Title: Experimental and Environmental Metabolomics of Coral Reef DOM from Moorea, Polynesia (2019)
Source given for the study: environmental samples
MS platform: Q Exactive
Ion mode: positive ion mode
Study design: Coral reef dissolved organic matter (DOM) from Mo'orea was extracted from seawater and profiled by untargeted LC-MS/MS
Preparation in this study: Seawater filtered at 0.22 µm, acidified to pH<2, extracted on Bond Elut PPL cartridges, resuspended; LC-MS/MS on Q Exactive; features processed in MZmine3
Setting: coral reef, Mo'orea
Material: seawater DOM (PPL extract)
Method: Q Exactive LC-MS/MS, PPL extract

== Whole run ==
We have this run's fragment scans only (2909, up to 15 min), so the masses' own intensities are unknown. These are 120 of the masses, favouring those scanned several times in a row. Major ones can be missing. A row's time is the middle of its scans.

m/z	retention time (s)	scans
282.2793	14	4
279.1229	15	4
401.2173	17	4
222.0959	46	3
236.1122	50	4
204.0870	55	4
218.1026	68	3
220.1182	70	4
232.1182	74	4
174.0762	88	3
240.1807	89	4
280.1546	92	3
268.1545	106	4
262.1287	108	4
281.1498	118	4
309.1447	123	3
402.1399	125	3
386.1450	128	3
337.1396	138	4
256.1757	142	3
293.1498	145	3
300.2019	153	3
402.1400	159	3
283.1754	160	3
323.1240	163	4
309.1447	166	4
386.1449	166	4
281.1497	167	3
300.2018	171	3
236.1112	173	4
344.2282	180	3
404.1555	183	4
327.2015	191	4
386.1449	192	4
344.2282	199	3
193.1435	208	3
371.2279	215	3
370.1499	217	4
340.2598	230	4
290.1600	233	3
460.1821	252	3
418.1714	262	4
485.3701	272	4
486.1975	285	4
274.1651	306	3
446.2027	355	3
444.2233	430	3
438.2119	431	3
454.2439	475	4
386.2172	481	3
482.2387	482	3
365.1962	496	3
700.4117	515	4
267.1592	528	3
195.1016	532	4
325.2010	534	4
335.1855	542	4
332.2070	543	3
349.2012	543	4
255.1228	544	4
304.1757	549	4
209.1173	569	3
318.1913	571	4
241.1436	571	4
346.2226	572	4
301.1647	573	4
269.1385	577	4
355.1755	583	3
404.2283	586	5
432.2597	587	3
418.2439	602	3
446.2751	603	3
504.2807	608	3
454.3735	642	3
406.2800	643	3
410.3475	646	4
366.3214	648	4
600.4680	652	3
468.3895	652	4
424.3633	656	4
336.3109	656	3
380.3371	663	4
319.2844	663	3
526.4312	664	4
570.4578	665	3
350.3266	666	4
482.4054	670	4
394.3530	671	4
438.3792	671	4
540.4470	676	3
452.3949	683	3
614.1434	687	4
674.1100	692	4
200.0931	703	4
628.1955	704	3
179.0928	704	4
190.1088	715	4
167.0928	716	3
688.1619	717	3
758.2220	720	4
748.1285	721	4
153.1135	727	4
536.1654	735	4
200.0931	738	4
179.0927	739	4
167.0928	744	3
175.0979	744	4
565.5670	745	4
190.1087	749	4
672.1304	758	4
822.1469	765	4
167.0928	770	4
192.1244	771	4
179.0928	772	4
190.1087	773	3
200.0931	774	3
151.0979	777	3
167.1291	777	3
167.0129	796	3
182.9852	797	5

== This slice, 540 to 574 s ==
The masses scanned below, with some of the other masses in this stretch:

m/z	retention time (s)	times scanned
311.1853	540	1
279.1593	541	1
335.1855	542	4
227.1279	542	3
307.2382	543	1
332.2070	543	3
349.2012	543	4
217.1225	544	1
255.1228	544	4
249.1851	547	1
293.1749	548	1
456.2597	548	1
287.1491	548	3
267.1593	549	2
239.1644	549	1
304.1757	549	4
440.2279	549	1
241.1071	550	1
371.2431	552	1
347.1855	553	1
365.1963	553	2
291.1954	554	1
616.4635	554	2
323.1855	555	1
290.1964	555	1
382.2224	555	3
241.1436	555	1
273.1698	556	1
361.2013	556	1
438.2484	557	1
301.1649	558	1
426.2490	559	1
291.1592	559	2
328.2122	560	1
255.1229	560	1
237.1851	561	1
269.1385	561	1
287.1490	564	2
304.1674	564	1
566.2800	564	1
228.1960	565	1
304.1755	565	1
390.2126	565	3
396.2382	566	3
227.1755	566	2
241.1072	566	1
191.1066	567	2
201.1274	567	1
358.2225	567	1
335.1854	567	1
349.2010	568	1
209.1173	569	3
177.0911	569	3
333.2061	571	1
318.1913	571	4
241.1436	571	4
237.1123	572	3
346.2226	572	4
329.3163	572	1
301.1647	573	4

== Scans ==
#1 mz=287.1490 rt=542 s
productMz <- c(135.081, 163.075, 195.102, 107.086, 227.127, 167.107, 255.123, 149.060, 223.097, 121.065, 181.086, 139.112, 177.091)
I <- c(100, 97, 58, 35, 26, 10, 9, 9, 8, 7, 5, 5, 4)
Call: Likely formula C14H22O6 ([M+H]+, ion C14H23O6+).
Peak assignments:
  m/z 255.123 C13H19O5+ (CH4O lost)
  m/z 227.127 C12H19O4+ (C2H4O2 lost)
  m/z 223.097 C12H15O4+
  m/z 195.102 C11H15O3+ (C3H8O3 lost)
  m/z 181.086 C10H13O3+
  m/z 167.107 C10H15O2+
  m/z 149.060 C9H9O2+
  m/z 139.112 C9H15O+
  m/z 135.081 C9H11O+
  m/z 121.065 C8H9O+
  m/z 107.086 C8H11+

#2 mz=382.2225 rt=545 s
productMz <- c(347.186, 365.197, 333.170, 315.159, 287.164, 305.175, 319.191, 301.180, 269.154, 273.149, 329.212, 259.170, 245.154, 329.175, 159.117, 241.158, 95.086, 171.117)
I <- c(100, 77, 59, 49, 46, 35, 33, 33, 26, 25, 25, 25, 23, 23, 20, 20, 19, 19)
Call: Likely formula C20H28O6 ([M+NH4]+, ion C20H32NO6+).
Peak assignments:
  m/z 365.197 C20H29O6+ (NH3 lost)
  m/z 347.186 C20H27O5+ (H2O + NH3 lost)
  m/z 333.170 C19H25O5+
  m/z 329.175 C20H25O4+ (2 H2O + NH3 lost)
  m/z 319.191 C19H27O4+ (CH5NO2 lost)
  m/z 315.159 C19H23O4+
  m/z 305.175 C18H25O4+ (C2H7NO2 lost)
  m/z 301.180 C19H25O3+
  m/z 287.164 C18H23O3+
  m/z 273.149 C17H21O3+
  m/z 269.154 C18H21O2+
  m/z 259.170 C17H23O2+
  m/z 245.154 C16H21O2+
  m/z 241.158 C17H21O+
  m/z 171.117 C13H15+
  m/z 159.117 C12H15+
  m/z 95.086 C7H11+

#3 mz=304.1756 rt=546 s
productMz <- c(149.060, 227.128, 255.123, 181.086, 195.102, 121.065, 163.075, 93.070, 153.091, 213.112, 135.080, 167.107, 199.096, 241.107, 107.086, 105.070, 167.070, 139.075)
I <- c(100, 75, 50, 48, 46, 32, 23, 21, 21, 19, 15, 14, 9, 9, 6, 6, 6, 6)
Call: Comes out with scan 1, and together they fit one molecule, C14H22O6, as [M+H]+ there and [M+NH4]+ here. That would make the ion C14H26NO6+.
Peak assignments:
  m/z 255.123 C13H19O5+
  m/z 241.107 C12H17O5+
  m/z 227.128 C12H19O4+ (C2H7NO2 lost)
  m/z 213.112 C11H17O4+ (C3H9NO2 lost)
  m/z 199.096 C10H15O4+
  m/z 195.102 C11H15O3+
  m/z 167.107 C10H15O2+
  m/z 167.070 C9H11O3+
  m/z 163.075 C10H11O2+
  m/z 153.091 C9H13O2+
  m/z 149.060 C9H9O2+
  m/z 139.075 C8H11O2+
  m/z 135.080 C9H11O+
  m/z 121.065 C8H9O+
  m/z 107.086 C8H11+
  m/z 105.070 C8H9+
  m/z 93.070 C7H9+

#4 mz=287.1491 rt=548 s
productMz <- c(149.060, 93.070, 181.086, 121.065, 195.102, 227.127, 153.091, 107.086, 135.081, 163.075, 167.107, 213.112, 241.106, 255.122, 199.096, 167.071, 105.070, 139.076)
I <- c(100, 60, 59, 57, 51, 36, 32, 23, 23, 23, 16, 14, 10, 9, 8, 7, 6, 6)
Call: Likely formula C14H22O6 ([M+H]+, ion C14H23O6+).
Peak assignments:
  m/z 255.122 C13H19O5+ (CH4O lost)
  m/z 241.106 C12H17O5+ (C2H6O lost)
  m/z 227.127 C12H19O4+ (C2H4O2 lost)
  m/z 213.112 C11H17O4+ (C3H6O2 lost)
  m/z 199.096 C10H15O4+ (C4H8O2 lost)
  m/z 195.102 C11H15O3+ (C3H8O3 lost)
  m/z 181.086 C10H13O3+
  m/z 167.107 C10H15O2+
  m/z 167.071 C9H11O3+
  m/z 153.091 C9H13O2+
  m/z 149.060 C9H9O2+
  m/z 139.076 C8H11O2+
  m/z 135.081 C9H11O+
  m/z 121.065 C8H9O+
  m/z 107.086 C8H11+
  m/z 105.070 C8H9+
  m/z 93.070 C7H9+

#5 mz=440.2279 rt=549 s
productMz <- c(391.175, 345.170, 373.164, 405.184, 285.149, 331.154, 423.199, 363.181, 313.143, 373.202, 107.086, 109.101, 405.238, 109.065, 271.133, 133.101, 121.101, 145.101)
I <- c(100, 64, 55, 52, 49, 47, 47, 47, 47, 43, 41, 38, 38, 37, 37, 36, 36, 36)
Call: Likely formula C22H30O8 ([M+NH4]+, ion C22H34NO8+).
Peak assignments:
  m/z 391.175 C21H27O7+
  m/z 373.164 C21H25O6+
  m/z 363.181 C20H27O6+ (C2H7NO2 lost)
  m/z 345.170 C20H25O5+
  m/z 331.154 C19H23O5+
  m/z 313.143 C19H21O4+
  m/z 145.101 C11H13+
  m/z 133.101 C10H13+
  m/z 121.101 C9H13+
  m/z 109.101 C8H13+
  m/z 109.065 C7H9O+
  m/z 107.086 C8H11+

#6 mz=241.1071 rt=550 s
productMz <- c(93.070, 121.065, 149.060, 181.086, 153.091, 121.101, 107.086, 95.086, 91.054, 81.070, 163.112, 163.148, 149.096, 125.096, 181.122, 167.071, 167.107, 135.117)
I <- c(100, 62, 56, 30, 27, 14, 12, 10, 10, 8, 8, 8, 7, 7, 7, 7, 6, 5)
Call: Likely formula C12H16O5 ([M+H]+, ion C12H17O5+).
Peak assignments:
  m/z 181.086 C10H13O3+ (C2H4O2 lost)
  m/z 167.107 C10H15O2+ (C2H2O3 lost)
  m/z 167.071 C9H11O3+ (C3H6O2 lost)
  m/z 163.112 C11H15O+ (CH2O4 lost)
  m/z 153.091 C9H13O2+ (C3H4O3 lost)
  m/z 149.096 C10H13O+ (C2H4O4 lost)
  m/z 149.060 C9H9O2+ (C3H8O3 lost)
  m/z 135.117 C10H15+
  m/z 125.096 C8H13O+
  m/z 121.101 C9H13+
  m/z 121.065 C8H9O+
  m/z 107.086 C8H11+
  m/z 95.086 C7H11+
  m/z 93.070 C7H9+
  m/z 91.054 C7H7+
  m/z 81.070 C6H9+

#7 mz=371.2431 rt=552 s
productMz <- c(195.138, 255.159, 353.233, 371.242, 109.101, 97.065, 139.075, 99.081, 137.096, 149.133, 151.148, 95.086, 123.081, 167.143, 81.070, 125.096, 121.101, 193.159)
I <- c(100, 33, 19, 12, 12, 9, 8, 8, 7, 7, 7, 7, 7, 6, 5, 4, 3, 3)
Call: Likely formula C20H34O6 ([M+H]+, ion C20H35O6+).
Peak assignments:
  m/z 371.242 C20H35O6+ (precursor)
  m/z 353.233 C20H33O5+ (H2O lost)
  m/z 255.159 C14H23O4+
  m/z 195.138 C12H19O2+
  m/z 167.143 C11H19O+
  m/z 151.148 C11H19+
  m/z 149.133 C11H17+
  m/z 139.075 C8H11O2+
  m/z 137.096 C9H13O+
  m/z 123.081 C8H11O+
  m/z 109.101 C8H13+
  m/z 99.081 C6H11O+
  m/z 97.065 C6H9O+
  m/z 95.086 C7H11+
  m/z 81.070 C6H9+

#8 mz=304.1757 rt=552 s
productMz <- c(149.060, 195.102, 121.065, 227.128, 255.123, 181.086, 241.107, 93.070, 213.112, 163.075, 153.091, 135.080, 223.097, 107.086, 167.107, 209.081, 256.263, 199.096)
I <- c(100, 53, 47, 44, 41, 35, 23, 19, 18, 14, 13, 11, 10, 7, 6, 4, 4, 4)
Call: Elutes with scan 1, and the two masses fit one molecule, C14H22O6, as [M+H]+ there and [M+NH4]+ here. The ion is then C14H26NO6+.
Peak assignments:
  m/z 255.123 C13H19O5+
  m/z 241.107 C12H17O5+
  m/z 227.128 C12H19O4+ (C2H7NO2 lost)
  m/z 223.097 C12H15O4+
  m/z 213.112 C11H17O4+ (C3H9NO2 lost)
  m/z 209.081 C11H13O4+
  m/z 195.102 C11H15O3+
  m/z 167.107 C10H15O2+
  m/z 163.075 C10H11O2+
  m/z 153.091 C9H13O2+
  m/z 149.060 C9H9O2+
  m/z 135.080 C9H11O+
  m/z 121.065 C8H9O+
  m/z 107.086 C8H11+
  m/z 93.070 C7H9+

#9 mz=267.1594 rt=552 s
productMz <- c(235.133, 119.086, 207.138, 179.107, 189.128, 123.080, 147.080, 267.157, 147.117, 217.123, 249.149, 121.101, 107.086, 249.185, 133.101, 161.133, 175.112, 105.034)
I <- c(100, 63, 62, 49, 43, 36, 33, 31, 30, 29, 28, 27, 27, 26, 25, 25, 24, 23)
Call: Composition C15H23O4+; not identified further.
Peak assignments:
  m/z 267.157 C15H23O4+ (precursor)
  m/z 249.149 C15H21O3+ (H2O lost)
  m/z 235.133 C14H19O3+ (CH4O lost)
  m/z 217.123 C14H17O2+
  m/z 207.138 C13H19O2+ (C2H4O2 lost)
  m/z 189.128 C13H17O+ (C2H6O3 lost)
  m/z 179.107 C11H15O2+ (C4H8O2 lost)
  m/z 175.112 C12H15O+ (C3H8O3 lost)
  m/z 161.133 C12H17+
  m/z 147.117 C11H15+
  m/z 147.080 C10H11O+
  m/z 133.101 C10H13+
  m/z 123.080 C8H11O+
  m/z 121.101 C9H13+
  m/z 119.086 C9H11+
  m/z 107.086 C8H11+
  m/z 105.034 C7H5O+

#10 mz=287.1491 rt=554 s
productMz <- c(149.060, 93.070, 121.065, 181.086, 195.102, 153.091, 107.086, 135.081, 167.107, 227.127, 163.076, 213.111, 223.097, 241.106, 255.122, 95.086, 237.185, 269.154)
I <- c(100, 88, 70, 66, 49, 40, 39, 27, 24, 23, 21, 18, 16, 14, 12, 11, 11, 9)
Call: Likely formula C14H22O6 ([M+H]+, ion C14H23O6+).
Peak assignments:
  m/z 255.122 C13H19O5+ (CH4O lost)
  m/z 223.097 C12H15O4+
  m/z 195.102 C11H15O3+ (C3H8O3 lost)
  m/z 181.086 C10H13O3+
  m/z 167.107 C10H15O2+
  m/z 153.091 C9H13O2+
  m/z 149.060 C9H9O2+
  m/z 135.081 C9H11O+
  m/z 121.065 C8H9O+
  m/z 107.086 C8H11+
  m/z 95.086 C7H11+
  m/z 93.070 C7H9+

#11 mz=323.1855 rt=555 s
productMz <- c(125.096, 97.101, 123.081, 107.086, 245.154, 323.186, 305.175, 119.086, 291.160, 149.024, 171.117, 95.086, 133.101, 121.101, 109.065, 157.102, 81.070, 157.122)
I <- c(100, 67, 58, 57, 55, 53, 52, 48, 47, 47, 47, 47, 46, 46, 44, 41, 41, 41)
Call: Composition C18H27O5+; not identified further.
Peak assignments:
  m/z 323.186 C18H27O5+ (precursor)
  m/z 305.175 C18H25O4+ (H2O lost)
  m/z 291.160 C17H23O4+ (CH4O lost)
  m/z 245.154 C16H21O2+ (C2H6O3 lost)
  m/z 171.117 C13H15+
  m/z 157.122 C9H17O2+
  m/z 157.102 C12H13+
  m/z 149.024 C8H5O3+
  m/z 133.101 C10H13+
  m/z 125.096 C8H13O+
  m/z 123.081 C8H11O+
  m/z 121.101 C9H13+
  m/z 119.086 C9H11+
  m/z 109.065 C7H9O+
  m/z 107.086 C8H11+
  m/z 97.101 C7H13+
  m/z 95.086 C7H11+
  m/z 81.070 C6H9+

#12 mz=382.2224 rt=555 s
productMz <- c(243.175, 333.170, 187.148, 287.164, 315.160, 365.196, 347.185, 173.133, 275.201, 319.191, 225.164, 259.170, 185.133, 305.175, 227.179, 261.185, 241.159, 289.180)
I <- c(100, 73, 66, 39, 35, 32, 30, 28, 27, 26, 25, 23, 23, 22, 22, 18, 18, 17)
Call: Likely formula C20H28O6 ([M+NH4]+, ion C20H32NO6+).
Peak assignments:
  m/z 365.196 C20H29O6+ (NH3 lost)
  m/z 347.185 C20H27O5+ (H2O + NH3 lost)
  m/z 333.170 C19H25O5+
  m/z 319.191 C19H27O4+ (CH5NO2 lost)
  m/z 315.160 C19H23O4+
  m/z 305.175 C18H25O4+ (C2H7NO2 lost)
  m/z 289.180 C18H25O3+ (C2H7NO3 lost)
  m/z 287.164 C18H23O3+
  m/z 275.201 C18H27O2+
  m/z 261.185 C17H25O2+
  m/z 259.170 C17H23O2+
  m/z 243.175 C17H23O+
  m/z 241.159 C17H21O+
  m/z 227.179 C17H23+
  m/z 225.164 C17H21+
  m/z 187.148 C14H19+
  m/z 185.133 C14H17+
  m/z 173.133 C13H17+

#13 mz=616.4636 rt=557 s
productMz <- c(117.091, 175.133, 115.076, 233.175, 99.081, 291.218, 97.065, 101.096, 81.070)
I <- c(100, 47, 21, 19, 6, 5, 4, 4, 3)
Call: [M+NH4]+ of C30H62O11: PPG (10), CC(O)COC(C)COC(C)COC(C)COC(C)COC(C)COC(C)COC(C)COC(C)COC(C)CO, or an isomer much like it. Likely class: Organooxygen compounds.
Possible structures for C30H62O11 [M+NH4]+ (probability):
  PPG (10), CC(O)COC(C)COC(C)COC(C)COC(C)COC(C)COC(C)COC(C)COC(C)COC(C)CO (47%)
  CC(O)COC(C)COC(C)COC(C)COC(C)COCC(C)OCC(C)OCC(C)OCC(C)OCC(C)O (10%)
  other (43%)
Peak assignments:
  m/z 291.218 C15H31O5+
  m/z 233.175 C12H25O4+
  m/z 175.133 C9H19O3+
  m/z 117.091 C6H13O2+
  m/z 115.076 C6H11O2+
  m/z 99.081 C6H11O+

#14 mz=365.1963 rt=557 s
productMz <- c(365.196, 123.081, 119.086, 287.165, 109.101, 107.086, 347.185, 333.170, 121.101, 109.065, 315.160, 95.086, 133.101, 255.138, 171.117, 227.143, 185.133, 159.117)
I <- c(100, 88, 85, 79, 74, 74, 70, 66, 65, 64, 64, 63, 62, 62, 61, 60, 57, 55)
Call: Composition C20H29O6+; not identified further.
Peak assignments:
  m/z 365.196 C20H29O6+ (precursor)
  m/z 347.185 C20H27O5+ (H2O lost)
  m/z 333.170 C19H25O5+ (CH4O lost)
  m/z 315.160 C19H23O4+
  m/z 287.165 C18H23O3+ (C2H6O3 lost)
  m/z 255.138 C17H19O2+
  m/z 227.143 C16H19O+
  m/z 185.133 C14H17+
  m/z 171.117 C13H15+
  m/z 159.117 C12H15+
  m/z 133.101 C10H13+
  m/z 123.081 C8H11O+
  m/z 121.101 C9H13+
  m/z 119.086 C9H11+
  m/z 109.101 C8H13+
  m/z 109.065 C7H9O+
  m/z 107.086 C8H11+
  m/z 95.086 C7H11+

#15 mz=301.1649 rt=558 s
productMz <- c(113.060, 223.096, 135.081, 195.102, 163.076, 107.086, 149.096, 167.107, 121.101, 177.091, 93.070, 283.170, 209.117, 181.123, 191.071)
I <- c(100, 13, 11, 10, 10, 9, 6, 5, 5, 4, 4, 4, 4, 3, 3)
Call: Composition C15H25O6+; not identified further. Another ion of the same compound would help confirm this.
Peak assignments:
  m/z 223.096 C12H15O4+
  m/z 195.102 C11H15O3+
  m/z 167.107 C10H15O2+
  m/z 163.076 C10H11O2+
  m/z 149.096 C10H13O+
  m/z 135.081 C9H11O+
  m/z 121.101 C9H13+
  m/z 113.060 C6H9O2+
  m/z 107.086 C8H11+
  m/z 93.070 C7H9+

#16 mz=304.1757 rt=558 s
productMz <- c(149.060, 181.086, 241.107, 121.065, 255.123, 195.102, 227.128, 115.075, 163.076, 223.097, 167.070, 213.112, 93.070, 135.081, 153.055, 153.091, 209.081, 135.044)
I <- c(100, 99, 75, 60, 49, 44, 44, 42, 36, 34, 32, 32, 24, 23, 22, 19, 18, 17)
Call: This mass peaks at the same time as that of scan 1, and the two masses fit one molecule, C14H22O6, as [M+H]+ there and [M+NH4]+ here. So this ion is probably C14H26NO6+.
Peak assignments:
  m/z 255.123 C13H19O5+
  m/z 241.107 C12H17O5+
  m/z 227.128 C12H19O4+ (C2H7NO2 lost)
  m/z 223.097 C12H15O4+
  m/z 213.112 C11H17O4+ (C3H9NO2 lost)
  m/z 209.081 C11H13O4+
  m/z 195.102 C11H15O3+
  m/z 167.070 C9H11O3+
  m/z 163.076 C10H11O2+
  m/z 153.091 C9H13O2+
  m/z 153.055 C8H9O3+
  m/z 149.060 C9H9O2+
  m/z 135.081 C9H11O+
  m/z 135.044 C8H7O2+
  m/z 121.065 C8H9O+
  m/z 115.075 C6H11O2+
  m/z 93.070 C7H9+

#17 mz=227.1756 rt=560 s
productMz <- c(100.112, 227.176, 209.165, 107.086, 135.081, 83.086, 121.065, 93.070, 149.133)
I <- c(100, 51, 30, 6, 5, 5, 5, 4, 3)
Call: Composition C12H23N2O2+; not identified further.
Peak assignments:
  m/z 227.176 C12H23N2O2+ (precursor)
  m/z 209.165 C12H21N2O+ (H2O lost)
  m/z 135.081 C9H11O+
  m/z 121.065 C8H9O+
  m/z 107.086 C8H11+
  m/z 100.112 C6H14N+
  m/z 83.086 C6H11+

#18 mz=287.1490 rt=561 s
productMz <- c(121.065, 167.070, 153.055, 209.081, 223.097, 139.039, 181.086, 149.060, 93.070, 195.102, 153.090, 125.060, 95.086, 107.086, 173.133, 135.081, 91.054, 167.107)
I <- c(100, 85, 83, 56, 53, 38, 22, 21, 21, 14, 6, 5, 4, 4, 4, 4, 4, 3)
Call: Likely formula C14H22O6 ([M+H]+, ion C14H23O6+).
Peak assignments:
  m/z 223.097 C12H15O4+
  m/z 209.081 C11H13O4+
  m/z 195.102 C11H15O3+ (C3H8O3 lost)
  m/z 181.086 C10H13O3+
  m/z 167.070 C9H11O3+
  m/z 153.090 C9H13O2+
  m/z 153.055 C8H9O3+
  m/z 149.060 C9H9O2+
  m/z 139.039 C7H7O3+
  m/z 125.060 C7H9O2+
  m/z 121.065 C8H9O+
  m/z 107.086 C8H11+
  m/z 95.086 C7H11+
  m/z 93.070 C7H9+

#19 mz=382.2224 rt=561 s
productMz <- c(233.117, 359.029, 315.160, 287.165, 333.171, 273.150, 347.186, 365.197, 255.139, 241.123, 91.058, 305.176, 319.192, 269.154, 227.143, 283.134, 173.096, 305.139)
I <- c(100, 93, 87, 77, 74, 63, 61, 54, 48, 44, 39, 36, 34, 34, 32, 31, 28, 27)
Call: Likely formula C20H28O6 ([M+NH4]+, ion C20H32NO6+).
Peak assignments:
  m/z 365.197 C20H29O6+ (NH3 lost)
  m/z 347.186 C20H27O5+ (H2O + NH3 lost)
  m/z 333.171 C19H25O5+
  m/z 319.192 C19H27O4+ (CH5NO2 lost)
  m/z 315.160 C19H23O4+
  m/z 305.176 C18H25O4+ (C2H7NO2 lost)
  m/z 305.139 C17H21O5+
  m/z 287.165 C18H23O3+
  m/z 283.134 C18H19O3+
  m/z 273.150 C17H21O3+
  m/z 269.154 C18H21O2+
  m/z 255.139 C17H19O2+
  m/z 233.117 C14H17O3+
  m/z 173.096 C12H13O+

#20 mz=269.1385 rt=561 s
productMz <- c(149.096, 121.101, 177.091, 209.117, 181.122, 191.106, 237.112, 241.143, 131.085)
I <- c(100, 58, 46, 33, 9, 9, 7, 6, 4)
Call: Composition C14H21O5+; not identified further.
Peak assignments:
  m/z 241.143 C13H21O4+ (CO lost)
  m/z 237.112 C13H17O4+ (CH4O lost)
  m/z 209.117 C12H17O3+ (C2H4O2 lost)
  m/z 191.106 C12H15O2+ (C2H6O3 lost)
  m/z 181.122 C11H17O2+ (C3H4O3 lost)
  m/z 177.091 C11H13O2+ (C3H8O3 lost)
  m/z 149.096 C10H13O+
  m/z 121.101 C9H13+

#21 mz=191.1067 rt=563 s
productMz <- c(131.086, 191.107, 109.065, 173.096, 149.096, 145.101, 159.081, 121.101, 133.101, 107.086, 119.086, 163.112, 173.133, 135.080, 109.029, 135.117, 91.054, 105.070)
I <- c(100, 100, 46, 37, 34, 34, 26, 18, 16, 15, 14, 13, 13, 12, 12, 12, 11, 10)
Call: Composition C12H15O2+; not identified further.
Peak assignments:
  m/z 191.107 C12H15O2+ (precursor)
  m/z 173.096 C12H13O+ (H2O lost)
  m/z 163.112 C11H15O+ (CO lost)
  m/z 159.081 C11H11O+ (CH4O lost)
  m/z 149.096 C10H13O+ (C2H2O lost)
  m/z 145.101 C11H13+ (CH2O2 lost)
  m/z 135.117 C10H15+ (C2O2 lost)
  m/z 135.080 C9H11O+ (C3H4O lost)
  m/z 133.101 C10H13+ (C2H2O2 lost)
  m/z 131.086 C10H11+ (C2H4O2 lost)
  m/z 121.101 C9H13+ (C3H2O2 lost)
  m/z 119.086 C9H11+ (C3H4O2 lost)
  m/z 109.065 C7H9O+ (C5H6O lost)
  m/z 109.029 C6H5O2+ (C6H10 lost)
  m/z 107.086 C8H11+ (C4H4O2 lost)
  m/z 105.070 C8H9+ (C4H6O2 lost)
  m/z 91.054 C7H7+

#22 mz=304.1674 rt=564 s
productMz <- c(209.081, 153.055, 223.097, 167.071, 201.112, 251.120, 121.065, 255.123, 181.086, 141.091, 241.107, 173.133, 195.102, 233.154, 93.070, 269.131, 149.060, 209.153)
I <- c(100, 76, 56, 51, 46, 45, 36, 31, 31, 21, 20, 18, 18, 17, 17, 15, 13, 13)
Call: Neutral losses: H2O + NH3 to 269.131. Candidate ion formulas, none certain: C14H27NO4P+ 0.74. Top candidate: [M+H]+ of C14H26NO4P. Under C14H27NO4P+: fragment formulas: 269.131 C14H22O3P+, 173.133 C13H17+, 121.065 C8H9O+, 93.070 C7H9+. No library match.

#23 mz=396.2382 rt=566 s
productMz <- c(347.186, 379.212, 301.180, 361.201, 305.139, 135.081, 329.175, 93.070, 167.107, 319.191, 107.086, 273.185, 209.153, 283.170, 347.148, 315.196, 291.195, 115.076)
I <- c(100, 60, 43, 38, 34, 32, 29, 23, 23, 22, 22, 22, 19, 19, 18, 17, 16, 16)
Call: Likely formula C21H30O6 ([M+NH4]+, ion C21H34NO6+).
Peak assignments:
  m/z 379.212 C21H31O6+ (NH3 lost)
  m/z 361.201 C21H29O5+ (H2O + NH3 lost)
  m/z 347.186 C20H27O5+
  m/z 329.175 C20H25O4+
  m/z 319.191 C19H27O4+ (C2H7NO2 lost)
  m/z 315.196 C20H27O3+
  m/z 301.180 C19H25O3+
  m/z 291.195 C18H27O3+
  m/z 283.170 C19H23O2+
  m/z 273.185 C18H25O2+
  m/z 209.153 C13H21O2+
  m/z 167.107 C10H15O2+
  m/z 135.081 C9H11O+
  m/z 115.076 C6H11O2+
  m/z 107.086 C8H11+
  m/z 93.070 C7H9+

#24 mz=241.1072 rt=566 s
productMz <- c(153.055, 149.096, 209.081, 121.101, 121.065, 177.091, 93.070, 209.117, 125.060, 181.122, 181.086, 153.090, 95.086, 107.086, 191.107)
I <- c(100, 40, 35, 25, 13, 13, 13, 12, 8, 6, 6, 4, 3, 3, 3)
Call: Likely formula C12H16O5 ([M+H]+, ion C12H17O5+).
Peak assignments:
  m/z 209.081 C11H13O4+ (CH4O lost)
  m/z 181.086 C10H13O3+ (C2H4O2 lost)
  m/z 177.091 C11H13O2+ (CH2O2 + H2O lost)
  m/z 153.055 C8H9O3+ (C4H8O2 lost)
  m/z 149.096 C10H13O+ (C2H4O4 lost)
  m/z 125.060 C7H9O2+
  m/z 121.101 C9H13+
  m/z 121.065 C8H9O+
  m/z 93.070 C7H9+

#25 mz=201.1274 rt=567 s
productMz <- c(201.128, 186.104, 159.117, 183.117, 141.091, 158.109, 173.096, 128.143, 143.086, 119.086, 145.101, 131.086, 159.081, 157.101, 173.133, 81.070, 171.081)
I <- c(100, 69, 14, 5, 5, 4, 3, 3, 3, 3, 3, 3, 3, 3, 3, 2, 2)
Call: Composition C14H17O+; not identified further.
Peak assignments:
  m/z 201.128 C14H17O+ (precursor)
  m/z 186.104 C13H14O+•
  m/z 183.117 C14H15+ (H2O lost)
  m/z 173.096 C12H13O+ (C2H4 lost)
  m/z 159.117 C12H15+ (C2H2O lost)
  m/z 145.101 C11H13+ (C3H4O lost)
  m/z 143.086 C11H11+ (C3H6O lost)
  m/z 131.086 C10H11+ (C4H6O lost)
  m/z 119.086 C9H11+ (C5H6O lost)

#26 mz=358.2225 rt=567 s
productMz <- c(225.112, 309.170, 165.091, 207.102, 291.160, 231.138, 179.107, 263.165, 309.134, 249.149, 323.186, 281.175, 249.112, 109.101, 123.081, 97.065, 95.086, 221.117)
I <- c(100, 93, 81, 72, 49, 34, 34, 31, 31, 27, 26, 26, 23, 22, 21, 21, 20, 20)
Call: Likely formula C18H28O6 ([M+NH4]+, ion C18H32NO6+).
Peak assignments:
  m/z 323.186 C18H27O5+ (H2O + NH3 lost)
  m/z 309.170 C17H25O5+
  m/z 291.160 C17H23O4+
  m/z 281.175 C16H25O4+ (C2H7NO2 lost)
  m/z 263.165 C16H23O3+
  m/z 249.149 C15H21O3+
  m/z 231.138 C15H19O2+
  m/z 225.112 C12H17O4+
  m/z 179.107 C11H15O2+
  m/z 165.091 C10H13O2+
  m/z 123.081 C8H11O+
  m/z 109.101 C8H13+
  m/z 97.065 C6H9O+
  m/z 95.086 C7H11+

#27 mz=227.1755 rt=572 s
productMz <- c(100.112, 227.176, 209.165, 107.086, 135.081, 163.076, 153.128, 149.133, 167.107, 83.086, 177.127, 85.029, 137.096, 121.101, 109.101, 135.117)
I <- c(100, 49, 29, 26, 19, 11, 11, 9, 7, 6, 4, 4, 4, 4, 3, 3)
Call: Composition C12H23N2O2+; not identified further.
Peak assignments:
  m/z 227.176 C12H23N2O2+ (precursor)
  m/z 209.165 C12H21N2O+ (H2O lost)
  m/z 167.107 C10H15O2+ (C2H8N2 lost)
  m/z 153.128 C10H17O+ (C2H6N2O lost)
  m/z 149.133 C11H17+ (CH6N2O2 lost)
  m/z 135.081 C9H11O+
  m/z 107.086 C8H11+
  m/z 100.112 C6H14N+
  m/z 83.086 C6H11+

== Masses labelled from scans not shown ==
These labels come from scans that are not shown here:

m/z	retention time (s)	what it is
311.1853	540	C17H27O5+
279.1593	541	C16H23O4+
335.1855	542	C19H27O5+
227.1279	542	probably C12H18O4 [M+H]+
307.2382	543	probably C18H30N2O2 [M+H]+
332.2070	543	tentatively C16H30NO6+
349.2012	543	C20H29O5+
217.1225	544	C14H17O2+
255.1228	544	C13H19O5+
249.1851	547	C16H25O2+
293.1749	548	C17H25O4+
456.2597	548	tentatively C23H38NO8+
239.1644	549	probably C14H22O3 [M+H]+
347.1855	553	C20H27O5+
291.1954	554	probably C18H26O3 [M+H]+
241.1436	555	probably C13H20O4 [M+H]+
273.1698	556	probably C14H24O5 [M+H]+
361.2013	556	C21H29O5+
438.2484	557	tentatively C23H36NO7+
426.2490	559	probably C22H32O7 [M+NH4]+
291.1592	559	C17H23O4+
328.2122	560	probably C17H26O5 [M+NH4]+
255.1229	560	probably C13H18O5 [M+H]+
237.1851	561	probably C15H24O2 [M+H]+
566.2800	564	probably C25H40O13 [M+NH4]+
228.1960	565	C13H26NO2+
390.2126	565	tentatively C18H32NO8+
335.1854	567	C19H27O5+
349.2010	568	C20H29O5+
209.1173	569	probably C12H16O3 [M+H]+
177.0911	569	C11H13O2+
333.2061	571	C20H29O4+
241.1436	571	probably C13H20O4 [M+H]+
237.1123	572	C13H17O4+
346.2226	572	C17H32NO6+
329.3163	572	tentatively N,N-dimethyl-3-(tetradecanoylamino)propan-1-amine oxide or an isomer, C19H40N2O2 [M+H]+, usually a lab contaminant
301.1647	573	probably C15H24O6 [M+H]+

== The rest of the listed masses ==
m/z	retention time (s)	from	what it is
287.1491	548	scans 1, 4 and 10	probably C14H22O6 [M+H]+
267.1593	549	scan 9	C15H23O4+
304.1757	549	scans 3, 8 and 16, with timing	probably [M+NH4]+ of the molecule that gives 287.1491 (C14H22O6)
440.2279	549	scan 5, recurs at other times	probably C22H30O8 [M+NH4]+ (perhaps background, or a peak's tail)
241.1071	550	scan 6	probably C12H16O5 [M+H]+
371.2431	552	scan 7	probably C20H34O6 [M+H]+
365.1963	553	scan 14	C20H29O6+
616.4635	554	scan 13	PPG (10) or an isomer, C30H62O11 [M+NH4]+, usually a lab contaminant
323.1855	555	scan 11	C18H27O5+
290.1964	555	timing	probably [M+NH4]+ of the molecule that gives 273.1698 (C14H24O5)
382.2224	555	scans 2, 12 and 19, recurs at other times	probably C20H28O6 [M+NH4]+ (perhaps background, or a peak's tail)
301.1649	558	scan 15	probably C15H25O6+
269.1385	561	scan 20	C14H21O5+
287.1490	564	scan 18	probably C14H22O6 [M+H]+
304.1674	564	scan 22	unassigned
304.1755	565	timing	probably [M+NH4]+ of the molecule that gives 287.1490 (C14H22O6)
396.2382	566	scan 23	probably C21H30O6 [M+NH4]+
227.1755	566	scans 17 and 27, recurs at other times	C12H23N2O2+ (perhaps background, or a peak's tail)
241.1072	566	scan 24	probably C12H16O5 [M+H]+
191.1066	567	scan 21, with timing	probably [M+H-H2O]+ of the molecule that gives 209.1173 (C12H16O3)
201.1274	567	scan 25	C14H17O+
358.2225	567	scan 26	probably C18H28O6 [M+NH4]+
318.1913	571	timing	probably [M+NH4]+ of the molecule that gives 301.1647 (C15H24O6)

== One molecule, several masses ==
- At 548 s, 2 masses probably come from one molecule, C14H22O6: 287.1491 [M+H]+ and 304.1757 [M+NH4]+.
- At 556 s, 2 masses probably come from one molecule, C14H24O5: 273.1698 [M+H]+ and 290.1964 [M+NH4]+.
- At 564 s, 2 masses probably come from one molecule, C14H22O6: 287.1490 [M+H]+ and 304.1755 [M+NH4]+.
- At 569 s, 2 masses probably come from one molecule, C12H16O3: 209.1173 [M+H]+ and 191.1066 [M+H-H2O]+.
- At 573 s, 2 masses probably come from one molecule, C15H24O6: 301.1647 [M+H]+ and 318.1913 [M+NH4]+.